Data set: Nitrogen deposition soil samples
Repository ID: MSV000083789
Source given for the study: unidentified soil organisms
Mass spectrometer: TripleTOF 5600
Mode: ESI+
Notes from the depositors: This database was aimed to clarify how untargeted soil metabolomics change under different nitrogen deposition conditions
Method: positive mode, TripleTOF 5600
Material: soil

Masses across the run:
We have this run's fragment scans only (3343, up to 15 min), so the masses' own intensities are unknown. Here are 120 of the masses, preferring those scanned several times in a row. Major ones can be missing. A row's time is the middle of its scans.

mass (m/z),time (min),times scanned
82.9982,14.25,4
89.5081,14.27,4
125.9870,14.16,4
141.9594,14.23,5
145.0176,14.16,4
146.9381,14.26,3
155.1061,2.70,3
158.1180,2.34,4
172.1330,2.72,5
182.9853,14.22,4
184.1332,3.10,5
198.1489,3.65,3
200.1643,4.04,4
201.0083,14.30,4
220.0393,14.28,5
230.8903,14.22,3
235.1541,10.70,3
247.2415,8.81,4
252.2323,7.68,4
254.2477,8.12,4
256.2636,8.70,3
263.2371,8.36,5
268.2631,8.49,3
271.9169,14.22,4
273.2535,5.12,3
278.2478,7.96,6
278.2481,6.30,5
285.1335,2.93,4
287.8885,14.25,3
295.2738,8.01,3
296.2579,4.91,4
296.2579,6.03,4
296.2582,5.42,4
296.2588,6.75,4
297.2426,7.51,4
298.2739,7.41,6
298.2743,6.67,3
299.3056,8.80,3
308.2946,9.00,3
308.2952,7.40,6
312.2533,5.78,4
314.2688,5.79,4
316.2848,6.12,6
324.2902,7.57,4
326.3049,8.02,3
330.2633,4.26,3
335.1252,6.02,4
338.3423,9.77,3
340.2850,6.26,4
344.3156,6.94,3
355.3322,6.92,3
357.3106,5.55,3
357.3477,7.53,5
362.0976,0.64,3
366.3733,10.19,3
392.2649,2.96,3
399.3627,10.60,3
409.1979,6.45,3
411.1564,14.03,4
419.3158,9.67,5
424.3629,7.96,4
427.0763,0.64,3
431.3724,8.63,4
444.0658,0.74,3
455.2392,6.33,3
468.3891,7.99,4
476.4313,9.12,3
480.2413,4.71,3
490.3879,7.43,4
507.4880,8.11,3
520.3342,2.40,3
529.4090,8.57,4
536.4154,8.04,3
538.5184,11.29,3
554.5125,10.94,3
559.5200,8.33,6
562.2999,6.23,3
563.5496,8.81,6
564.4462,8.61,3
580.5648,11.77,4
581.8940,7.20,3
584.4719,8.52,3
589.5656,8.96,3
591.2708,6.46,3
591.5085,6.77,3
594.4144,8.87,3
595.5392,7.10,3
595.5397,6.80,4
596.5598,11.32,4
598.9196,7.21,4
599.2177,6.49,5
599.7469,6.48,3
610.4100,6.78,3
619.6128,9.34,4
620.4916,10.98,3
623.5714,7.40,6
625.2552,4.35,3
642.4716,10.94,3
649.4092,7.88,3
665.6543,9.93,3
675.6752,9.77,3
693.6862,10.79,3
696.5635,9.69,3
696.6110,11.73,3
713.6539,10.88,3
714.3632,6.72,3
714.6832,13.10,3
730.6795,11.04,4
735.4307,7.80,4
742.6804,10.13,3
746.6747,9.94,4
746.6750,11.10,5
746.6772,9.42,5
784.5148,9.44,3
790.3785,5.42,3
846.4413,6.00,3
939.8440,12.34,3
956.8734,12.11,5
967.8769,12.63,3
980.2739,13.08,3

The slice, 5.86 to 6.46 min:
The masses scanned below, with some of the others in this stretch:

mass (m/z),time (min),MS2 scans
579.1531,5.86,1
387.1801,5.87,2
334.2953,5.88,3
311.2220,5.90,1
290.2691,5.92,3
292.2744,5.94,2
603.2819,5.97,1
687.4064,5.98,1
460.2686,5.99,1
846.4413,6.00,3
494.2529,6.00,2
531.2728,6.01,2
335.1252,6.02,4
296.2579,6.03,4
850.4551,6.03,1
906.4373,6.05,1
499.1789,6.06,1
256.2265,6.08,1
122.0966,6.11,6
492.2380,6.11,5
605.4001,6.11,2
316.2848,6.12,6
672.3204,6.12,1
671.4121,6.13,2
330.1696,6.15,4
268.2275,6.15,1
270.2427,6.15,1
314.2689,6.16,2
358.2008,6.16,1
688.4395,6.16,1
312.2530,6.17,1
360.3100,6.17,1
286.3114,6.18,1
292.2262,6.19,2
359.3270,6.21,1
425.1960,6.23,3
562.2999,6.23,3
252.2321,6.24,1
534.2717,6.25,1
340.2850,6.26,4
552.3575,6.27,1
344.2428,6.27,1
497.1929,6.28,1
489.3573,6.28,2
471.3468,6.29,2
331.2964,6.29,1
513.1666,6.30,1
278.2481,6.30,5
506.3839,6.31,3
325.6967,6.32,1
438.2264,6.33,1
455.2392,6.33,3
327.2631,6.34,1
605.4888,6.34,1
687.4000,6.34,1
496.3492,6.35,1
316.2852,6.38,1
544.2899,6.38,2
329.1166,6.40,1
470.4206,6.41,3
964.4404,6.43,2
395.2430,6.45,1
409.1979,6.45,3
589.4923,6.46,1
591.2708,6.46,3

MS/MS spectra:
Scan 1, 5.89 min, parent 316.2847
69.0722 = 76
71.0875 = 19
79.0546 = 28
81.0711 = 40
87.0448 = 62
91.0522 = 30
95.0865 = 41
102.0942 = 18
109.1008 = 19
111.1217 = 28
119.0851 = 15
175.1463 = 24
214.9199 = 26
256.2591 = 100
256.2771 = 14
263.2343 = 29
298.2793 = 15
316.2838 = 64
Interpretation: Best ion formula, uncertain: C18H38NO3+. May be an in-source fragment. Some main peaks are unassigned, so the spectrum may be mixed.

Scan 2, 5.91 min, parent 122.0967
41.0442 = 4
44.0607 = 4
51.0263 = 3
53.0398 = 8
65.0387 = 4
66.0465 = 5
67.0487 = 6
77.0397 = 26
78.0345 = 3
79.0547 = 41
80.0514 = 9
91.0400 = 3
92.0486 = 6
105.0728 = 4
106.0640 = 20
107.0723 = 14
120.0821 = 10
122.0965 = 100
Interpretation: Ion C8H12N+, likely [M+H]+ of C8H11N; structure open. A better scan would help confirm this.
Annotated peaks:
  65.0387 C5H5+
  77.0397 C6H5+
  78.0345 C5H4N+
  79.0547 C6H7+
  92.0486 C6H6N+
  107.0723 C7H9N+•
  122.0965 precursor
Structure candidates for C8H11N [M+H]+, most likely first:
  2,4,6-Trimethylpyridine, Cc1cc(C)nc(C)c1: 0.43
  2,3,6-trimethylpyridine, Cc1ccc(C)c(C)n1: 0.06
  not listed: 0.51

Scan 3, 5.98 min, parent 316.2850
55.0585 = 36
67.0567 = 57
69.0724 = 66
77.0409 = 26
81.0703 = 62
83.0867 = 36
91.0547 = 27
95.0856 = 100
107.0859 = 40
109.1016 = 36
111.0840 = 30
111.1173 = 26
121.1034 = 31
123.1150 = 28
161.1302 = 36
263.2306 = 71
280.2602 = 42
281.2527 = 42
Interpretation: Best ion formula, uncertain: C18H38NO3+. A better scan would help confirm this. Some main peaks are unassigned, so the spectrum may be mixed.

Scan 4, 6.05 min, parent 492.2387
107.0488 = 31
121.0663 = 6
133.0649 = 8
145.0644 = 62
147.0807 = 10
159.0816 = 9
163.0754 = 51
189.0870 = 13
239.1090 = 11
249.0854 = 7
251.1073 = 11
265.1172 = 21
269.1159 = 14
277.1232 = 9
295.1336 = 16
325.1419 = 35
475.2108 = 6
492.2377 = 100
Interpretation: Ion C29H34NO6+, likely [M+NH4]+ of C29H30O6; structure open.
Annotated peaks:
  107.0488 C7H7O+
  133.0649 C9H9O+
  145.0644 C10H9O+
  147.0807 C10H11O+
  159.0816 C11H11O+
  163.0754 C10H11O2+
  251.1073 C17H15O2+
  269.1159 C17H17O3+
  277.1232 C19H17O2+
  295.1336 C19H19O3+
  325.1419 C20H21O4+
  475.2108 C29H31O6+
  492.2377 precursor
Structure candidates for C29H30O6 [M+NH4]+, most likely first:
  CC(c1ccc(OCC2CO2)cc1)(c1ccc(OCC2CO2)cc1)c1ccc(OCC2CO2)cc1: 0.12
  c1cc(OCC2CO2)ccc1Cc1ccc(OCC2CO2)c(Cc2ccc(OCC3CO3)cc2)c1: 0.05
  not listed: 0.83

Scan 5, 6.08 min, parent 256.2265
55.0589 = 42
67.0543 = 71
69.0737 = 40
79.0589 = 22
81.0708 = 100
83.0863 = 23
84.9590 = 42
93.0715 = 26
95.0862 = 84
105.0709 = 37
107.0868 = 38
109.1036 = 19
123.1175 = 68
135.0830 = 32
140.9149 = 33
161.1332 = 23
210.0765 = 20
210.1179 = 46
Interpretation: The ion is C15H30NO2+. A better scan would help confirm this.
Annotated peaks:
  67.0543 C5H7+
  81.0708 C6H9+
  83.0863 C6H11+
  95.0862 C7H11+
  105.0709 C8H9+
  123.1175 C9H15+
  161.1332 C12H17+

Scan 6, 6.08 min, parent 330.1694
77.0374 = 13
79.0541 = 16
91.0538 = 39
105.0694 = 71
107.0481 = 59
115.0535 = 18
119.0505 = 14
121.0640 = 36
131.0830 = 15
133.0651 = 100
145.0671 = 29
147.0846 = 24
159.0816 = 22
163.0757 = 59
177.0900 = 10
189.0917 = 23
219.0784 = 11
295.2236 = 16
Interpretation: [M+NH4]+ of C19H20O4; a weak lead is c1cc(OCC2CO2)ccc1Cc1ccc(OCC2CO2)cc1 or something close to it.
Annotated peaks:
  79.0541 C6H7+
  91.0538 C7H7+
  105.0694 C8H9+
  115.0535 C9H7+
  121.0640 C8H9O+
  133.0651 C9H9O+
  159.0816 C11H11O+
  163.0757 C10H11O2+
  177.0900 C11H13O2+
  189.0917 C12H13O2+
Structure candidates for C19H20O4 [M+NH4]+, most likely first:
  c1cc(OCC2CO2)ccc1Cc1ccc(OCC2CO2)cc1: 0.30
  c1ccc(OCC2CO2)c(Cc2ccccc2OCC2CO2)c1: 0.12
  c1ccc(OCC2CO2)c(Cc2ccc(OCC3CO3)cc2)c1: 0.07
  not listed: 0.51

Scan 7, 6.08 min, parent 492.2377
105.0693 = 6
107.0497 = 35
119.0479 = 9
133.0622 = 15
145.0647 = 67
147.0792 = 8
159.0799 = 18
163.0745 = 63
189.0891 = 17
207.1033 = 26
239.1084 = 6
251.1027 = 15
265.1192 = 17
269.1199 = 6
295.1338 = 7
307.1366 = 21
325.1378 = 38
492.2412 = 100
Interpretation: The ion is C29H34NO6+.
Annotated peaks:
  105.0693 C8H9+
  107.0497 C7H7O+
  145.0647 C10H9O+
  159.0799 C11H11O+
  163.0745 C10H11O2+
  207.1033 C15H13N+•
  239.1084 C16H15O2+
  295.1338 C19H19O3+
  492.2412 precursor

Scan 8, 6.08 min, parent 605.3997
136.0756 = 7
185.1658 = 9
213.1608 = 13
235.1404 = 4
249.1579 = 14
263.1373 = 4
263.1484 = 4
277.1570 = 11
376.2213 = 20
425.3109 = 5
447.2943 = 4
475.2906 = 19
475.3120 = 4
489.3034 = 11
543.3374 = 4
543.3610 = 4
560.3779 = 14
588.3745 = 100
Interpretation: Ion C31H53N6O6+, likely [M+NH4]+ of C31H49N5O6; structure open.
Annotated peaks:
  136.0756 C8H10NO+
  185.1658 C10H21N2O+
  213.1608 C11H21N2O2+
  235.1404 C8H19N4O4+
  263.1484 C12H23O6+
  475.2906 C25H39N4O5+
  560.3779 C30H50N5O5+
  588.3745 C31H50N5O6+

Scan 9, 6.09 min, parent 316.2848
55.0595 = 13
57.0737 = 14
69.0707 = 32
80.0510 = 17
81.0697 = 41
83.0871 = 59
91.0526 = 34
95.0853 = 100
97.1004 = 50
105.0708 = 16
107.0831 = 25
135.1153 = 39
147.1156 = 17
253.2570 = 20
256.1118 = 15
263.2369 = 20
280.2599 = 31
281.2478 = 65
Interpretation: The ion is C18H38NO3+. A better scan would help confirm this.
Annotated peaks:
  69.0707 C5H9+
  81.0697 C6H9+
  95.0853 C7H11+
  97.1004 C7H13+
  105.0708 C8H9+
  263.2369 C18H31O+
  281.2478 C18H33O2+
Structure candidates for C18H34O3 [M+NH4]+, most likely first:
  12-Oxooctadecanoic acid, CCCCCCC(=O)CCCCCCCCCCC(=O)O: 0.05
  10-Oxooctadecanoic acid, CCCCCCCCC(=O)CCCCCCCCC(=O)O: 0.04
  not listed: 0.91

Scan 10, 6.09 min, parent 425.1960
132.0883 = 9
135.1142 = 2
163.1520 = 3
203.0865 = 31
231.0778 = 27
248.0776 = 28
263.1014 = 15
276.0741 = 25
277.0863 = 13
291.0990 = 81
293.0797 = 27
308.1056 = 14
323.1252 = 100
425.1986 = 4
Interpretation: The ion is C25H29O6+. A better scan would help confirm this.

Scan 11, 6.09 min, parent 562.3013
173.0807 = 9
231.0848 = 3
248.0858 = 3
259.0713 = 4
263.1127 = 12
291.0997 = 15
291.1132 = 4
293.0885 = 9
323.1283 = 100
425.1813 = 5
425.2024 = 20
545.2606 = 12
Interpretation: Best ion formula, uncertain: C30H44NO9+. Some main peaks are unassigned, so the spectrum may be mixed.

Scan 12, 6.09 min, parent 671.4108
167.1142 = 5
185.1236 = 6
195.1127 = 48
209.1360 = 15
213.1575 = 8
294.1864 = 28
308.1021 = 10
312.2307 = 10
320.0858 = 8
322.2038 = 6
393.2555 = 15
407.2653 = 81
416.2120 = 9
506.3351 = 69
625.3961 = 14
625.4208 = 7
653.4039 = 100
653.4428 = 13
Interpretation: Ion C35H55N6O7+, likely [M+H]+ of C35H54N6O7; structure open.
Annotated peaks:
  167.1142 C4H15N4O3+
  195.1127 C10H15N2O2+
  294.1864 C20H24NO+
  308.1021 C17H14N3O3+
  393.2555 C25H33N2O2+
  407.2653 C21H35N4O4+
  416.2120 C17H30N5O7+
  653.4039 C35H53N6O6+

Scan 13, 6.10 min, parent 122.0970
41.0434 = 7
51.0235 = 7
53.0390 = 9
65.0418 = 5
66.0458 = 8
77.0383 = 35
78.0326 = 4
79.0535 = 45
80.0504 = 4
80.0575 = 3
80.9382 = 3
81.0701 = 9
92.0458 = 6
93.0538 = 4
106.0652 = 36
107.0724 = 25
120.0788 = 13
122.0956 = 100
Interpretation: Ion C8H12N+, likely [M+H]+ of C8H11N; structure open.
Annotated peaks:
  51.0235 C4H3+
  53.0390 C4H5+
  77.0383 C6H5+
  79.0535 C6H7+
  80.0504 C5H6N+
  81.0701 C6H9+
  106.0652 C7H8N+
  107.0724 C7H9N+•
  122.0956 precursor
Structure candidates for C8H11N [M+H]+, most likely first:
  2,4,6-Trimethylpyridine, Cc1cc(C)nc(C)c1: 0.28
  2,3,6-trimethylpyridine, Cc1ccc(C)c(C)n1: 0.06
  2,3,5-Trimethylpyridine, Cc1cnc(C)c(C)c1: 0.04
  not listed: 0.62

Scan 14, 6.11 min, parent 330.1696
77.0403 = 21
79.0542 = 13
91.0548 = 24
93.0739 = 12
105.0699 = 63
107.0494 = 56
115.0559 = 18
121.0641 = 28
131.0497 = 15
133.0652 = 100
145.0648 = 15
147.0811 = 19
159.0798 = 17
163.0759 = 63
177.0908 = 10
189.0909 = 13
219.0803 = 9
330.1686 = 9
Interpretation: [M+NH4]+ of C19H20O4. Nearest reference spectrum 2,2`-{Methylenebis[(4,1-phenylene)oxymethylene]}bis(oxirane), c1cc(OCC2CO2)ccc1Cc1ccc(OCC2CO2)cc1; the fit is partial, so an isomer is as likely.
Annotated peaks:
  79.0542 C6H7+
  91.0548 C7H7+
  107.0494 C7H7O+
  121.0641 C8H9O+
  133.0652 C9H9O+
  145.0648 C10H9O+
  147.0811 C10H11O+
  159.0798 C11H11O+
  163.0759 C10H11O2+
  189.0909 C12H13O2+
  330.1686 precursor

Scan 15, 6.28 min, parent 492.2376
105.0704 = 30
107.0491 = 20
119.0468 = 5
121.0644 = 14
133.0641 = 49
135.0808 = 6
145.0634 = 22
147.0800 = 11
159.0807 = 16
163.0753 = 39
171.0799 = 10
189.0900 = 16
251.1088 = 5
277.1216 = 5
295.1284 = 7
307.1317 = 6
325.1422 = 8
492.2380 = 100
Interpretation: Ion C29H34NO6+, likely [M+NH4]+ of C29H30O6; structure open.
Annotated peaks:
  105.0704 C8H9+
  107.0491 C7H7O+
  121.0644 C8H9O+
  133.0641 C9H9O+
  135.0808 C9H11O+
  147.0800 C10H11O+
  159.0807 C11H11O+
  163.0753 C10H11O2+
  171.0799 C12H11O+
  189.0900 C12H13O2+
  277.1216 C19H17O2+
  307.1317 C20H19O3+
  325.1422 C20H21O4+
  492.2380 precursor
Structure candidates for C29H30O6 [M+NH4]+, most likely first:
  c1ccc(OCC2CO2)c(Cc2cccc(Cc3ccccc3OCC3CO3)c2OCC2CO2)c1: 0.09
  CC(c1ccc(OCC2CO2)cc1)(c1ccc(OCC2CO2)cc1)c1ccc(OCC2CO2)cc1: 0.06
  c1cc(OCC2CO2)ccc1Cc1ccc(Cc2ccc(OCC3CO3)cc2)c(OCC2CO2)c1: 0.04
  not listed: 0.81

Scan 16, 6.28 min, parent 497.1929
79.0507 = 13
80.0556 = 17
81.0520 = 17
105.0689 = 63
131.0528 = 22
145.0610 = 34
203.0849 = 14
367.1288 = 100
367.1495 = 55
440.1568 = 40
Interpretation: Tentative formulas, best first: C27H33N2O3S2+ 0.15. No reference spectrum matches.

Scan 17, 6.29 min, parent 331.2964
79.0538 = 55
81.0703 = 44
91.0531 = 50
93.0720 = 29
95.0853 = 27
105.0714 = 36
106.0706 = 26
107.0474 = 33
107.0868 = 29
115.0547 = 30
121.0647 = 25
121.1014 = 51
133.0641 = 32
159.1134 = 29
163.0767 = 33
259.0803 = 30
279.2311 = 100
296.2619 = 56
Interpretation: Best ion formula, uncertain: C18H39N2O3+. Another ion of the same compound would help confirm this.

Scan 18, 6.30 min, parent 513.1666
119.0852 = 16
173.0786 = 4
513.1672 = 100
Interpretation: [M+K]+ of C29H30O6; a weak lead is c1ccc(OCC2CO2)c(Cc2ccc(OCC3CO3)c(Cc3ccc(OCC4CO4)cc3)c2)c1 or something close to it. Another ion of the same compound would help confirm this.
Annotated peaks:
  119.0852 C9H11+
  513.1672 precursor

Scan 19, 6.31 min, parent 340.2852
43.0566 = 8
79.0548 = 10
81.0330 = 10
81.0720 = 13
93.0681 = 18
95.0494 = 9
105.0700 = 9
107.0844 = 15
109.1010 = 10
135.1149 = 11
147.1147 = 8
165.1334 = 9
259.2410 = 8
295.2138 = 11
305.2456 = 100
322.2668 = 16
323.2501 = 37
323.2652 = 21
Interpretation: The ion is C20H38NO3+. A better scan would help confirm this.

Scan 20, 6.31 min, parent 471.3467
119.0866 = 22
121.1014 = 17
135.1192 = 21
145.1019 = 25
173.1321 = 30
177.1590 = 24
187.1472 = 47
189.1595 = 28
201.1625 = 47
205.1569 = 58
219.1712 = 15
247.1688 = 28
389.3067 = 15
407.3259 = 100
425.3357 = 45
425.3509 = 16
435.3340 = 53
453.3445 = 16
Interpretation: Fragments with one fitting formula: 173.1321 C13H17+, 145.1019 C11H13+, 121.1014 C9H13+, 119.0866 C9H11+. Formula: undetermined. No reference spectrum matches.

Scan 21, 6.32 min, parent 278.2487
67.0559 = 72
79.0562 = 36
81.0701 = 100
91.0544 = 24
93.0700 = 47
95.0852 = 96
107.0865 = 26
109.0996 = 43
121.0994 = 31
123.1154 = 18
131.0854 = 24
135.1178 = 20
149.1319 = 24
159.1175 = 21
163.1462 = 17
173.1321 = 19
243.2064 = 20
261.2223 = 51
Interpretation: Tentatively the lipid FA 18:3 amide (C18H31NO, [M+H]+).
Annotated peaks:
  81.0701 C6H9+
  91.0544 C7H7+
  93.0700 C7H9+
  95.0852 C7H11+
  107.0865 C8H11+
  131.0854 C10H11+
  135.1178 C10H15+
  149.1319 C11H17+
  261.2223 C18H29O+

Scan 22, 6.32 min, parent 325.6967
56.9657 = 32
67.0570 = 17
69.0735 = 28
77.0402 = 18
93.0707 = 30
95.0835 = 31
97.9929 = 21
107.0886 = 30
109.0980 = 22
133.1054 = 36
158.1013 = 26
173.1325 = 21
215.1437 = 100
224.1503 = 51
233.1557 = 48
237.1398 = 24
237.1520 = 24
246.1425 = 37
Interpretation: Fragments with one fitting formula: 93.0707 C7H9+. Formula: undetermined. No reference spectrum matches.

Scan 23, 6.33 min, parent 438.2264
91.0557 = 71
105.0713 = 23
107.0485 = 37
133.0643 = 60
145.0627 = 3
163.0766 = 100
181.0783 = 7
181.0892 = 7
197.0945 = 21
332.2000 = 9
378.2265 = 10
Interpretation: Best ion formula, uncertain: C26H32NO5+.
Annotated peaks:
  107.0485 C7H7O+
  133.0643 C9H9O+
  163.0766 C10H11O2+
  332.2000 C23H26NO+

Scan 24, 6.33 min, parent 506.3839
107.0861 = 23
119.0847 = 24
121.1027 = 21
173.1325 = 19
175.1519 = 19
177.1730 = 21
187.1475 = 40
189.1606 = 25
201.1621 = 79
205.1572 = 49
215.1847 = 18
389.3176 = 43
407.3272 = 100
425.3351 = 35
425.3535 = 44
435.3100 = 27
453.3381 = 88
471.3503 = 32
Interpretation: The ion is C30H52NO5+. A better scan would help confirm this.

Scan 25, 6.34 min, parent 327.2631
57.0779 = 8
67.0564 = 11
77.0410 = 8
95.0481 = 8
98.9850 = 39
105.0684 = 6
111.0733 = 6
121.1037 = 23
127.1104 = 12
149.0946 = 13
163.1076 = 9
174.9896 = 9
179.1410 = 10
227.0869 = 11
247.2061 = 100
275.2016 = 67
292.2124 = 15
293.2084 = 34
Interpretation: Fragments with one fitting formula: 163.1076 C6H15N2O3+. Formula: undetermined. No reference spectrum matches.

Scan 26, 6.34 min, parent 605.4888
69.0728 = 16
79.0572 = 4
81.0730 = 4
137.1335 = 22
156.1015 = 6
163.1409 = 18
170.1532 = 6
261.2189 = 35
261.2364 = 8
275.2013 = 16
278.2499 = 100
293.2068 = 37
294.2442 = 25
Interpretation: Fragments with one fitting formula: 137.1335 C10H17+. Tentative formulas, best first: C36H65N2O5+ 0.25. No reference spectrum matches.

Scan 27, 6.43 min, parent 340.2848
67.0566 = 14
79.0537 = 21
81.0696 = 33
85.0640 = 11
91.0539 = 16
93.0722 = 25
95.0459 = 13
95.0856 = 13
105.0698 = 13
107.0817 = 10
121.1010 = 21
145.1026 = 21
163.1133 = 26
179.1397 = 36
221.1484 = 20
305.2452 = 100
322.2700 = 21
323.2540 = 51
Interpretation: Best ion formula, uncertain: C20H38NO3+. A better scan would help confirm this.

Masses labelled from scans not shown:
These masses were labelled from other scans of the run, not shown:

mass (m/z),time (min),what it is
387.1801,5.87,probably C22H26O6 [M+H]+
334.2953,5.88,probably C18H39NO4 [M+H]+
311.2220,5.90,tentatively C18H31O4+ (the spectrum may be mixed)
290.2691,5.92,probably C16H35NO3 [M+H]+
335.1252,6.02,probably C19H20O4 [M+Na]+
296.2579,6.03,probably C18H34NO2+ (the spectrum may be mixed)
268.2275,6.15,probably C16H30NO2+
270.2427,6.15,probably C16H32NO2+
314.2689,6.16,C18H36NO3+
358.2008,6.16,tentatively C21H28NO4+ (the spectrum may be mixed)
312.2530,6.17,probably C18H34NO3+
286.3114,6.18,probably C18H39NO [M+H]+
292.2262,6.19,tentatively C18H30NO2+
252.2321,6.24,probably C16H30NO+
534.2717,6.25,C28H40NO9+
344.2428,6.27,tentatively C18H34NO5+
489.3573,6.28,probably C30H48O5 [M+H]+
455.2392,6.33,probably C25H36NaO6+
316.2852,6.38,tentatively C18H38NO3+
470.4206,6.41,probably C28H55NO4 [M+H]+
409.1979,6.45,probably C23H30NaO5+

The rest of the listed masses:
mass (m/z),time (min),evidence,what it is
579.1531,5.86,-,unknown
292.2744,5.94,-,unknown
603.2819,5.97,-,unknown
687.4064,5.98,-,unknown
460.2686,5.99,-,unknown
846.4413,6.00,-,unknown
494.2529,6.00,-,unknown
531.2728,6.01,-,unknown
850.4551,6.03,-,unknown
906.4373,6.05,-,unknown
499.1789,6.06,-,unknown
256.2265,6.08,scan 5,probably C15H30NO2+
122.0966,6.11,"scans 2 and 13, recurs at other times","probably C8H11N [M+H]+ (perhaps background, or a peak's tail)"
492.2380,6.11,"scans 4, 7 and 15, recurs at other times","probably C29H30O6 [M+NH4]+ (perhaps background, or a peak's tail)"
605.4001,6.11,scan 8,probably C31H49N5O6 [M+NH4]+
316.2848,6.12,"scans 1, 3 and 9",tentatively C18H38NO3+ (the spectrum may be mixed)
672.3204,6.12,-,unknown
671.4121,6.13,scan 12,probably C35H54N6O7 [M+H]+
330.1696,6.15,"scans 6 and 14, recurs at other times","tentatively c1cc(OCC2CO2)ccc1Cc1ccc(OCC2CO2)cc1 or an isomer, C19H20O4 [M+NH4]+, usually a lab contaminant (perhaps background, or a peak's tail)"
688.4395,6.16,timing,probably [M+NH4]+ of the molecule that gives 671.4121 (C35H54N6O7)
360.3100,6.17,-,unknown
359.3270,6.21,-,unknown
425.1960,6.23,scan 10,probably C25H29O6+
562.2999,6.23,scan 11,tentatively C30H44NO9+ (the spectrum may be mixed)
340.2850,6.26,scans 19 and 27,probably C20H38NO3+
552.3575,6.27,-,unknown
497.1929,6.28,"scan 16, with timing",probably [M+Na]+ of the molecule that gives 513.1666 (C29H30O6)
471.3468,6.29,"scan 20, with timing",probably [M+H-H2O]+ of the molecule that gives 489.3573 (C30H48O5)
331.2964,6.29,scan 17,tentatively C18H39N2O3+
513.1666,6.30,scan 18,"tentatively c1ccc(OCC2CO2)c(Cc2ccc(OCC3CO3)c(Cc3ccc(OCC4CO4)cc3)c2)c1 or an isomer, C29H30O6 [M+K]+"
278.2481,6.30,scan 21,"tentatively FA 18:3 amide, C18H31NO [M+H]+"
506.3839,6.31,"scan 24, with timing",probably [M+NH4]+ of the molecule that gives 489.3573 (C30H48O5)
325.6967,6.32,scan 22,unknown
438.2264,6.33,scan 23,tentatively C26H32NO5+
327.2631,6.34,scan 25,unknown
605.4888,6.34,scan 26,unknown
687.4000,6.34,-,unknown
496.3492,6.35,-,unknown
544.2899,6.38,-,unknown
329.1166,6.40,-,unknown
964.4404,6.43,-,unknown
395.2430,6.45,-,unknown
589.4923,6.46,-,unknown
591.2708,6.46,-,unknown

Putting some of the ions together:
- At 6.13 min, 2 masses probably come from one molecule, C35H54N6O7: 671.4121 [M+H]+ and 688.4395 [M+NH4]+.
- At 6.28 min, 3 masses probably come from one molecule, C30H48O5: 489.3573 [M+H]+, 506.3839 [M+NH4]+ and 471.3468 [M+H-H2O]+.
- At 6.30 min, 2 masses probably come from one molecule, tentatively c1ccc(OCC2CO2)c(Cc2ccc(OCC3CO3)c(Cc3ccc(OCC4CO4)cc3)c2)c1 or an isomer (C29H30O6): 513.1666 [M+K]+ and 497.1929 [M+Na]+.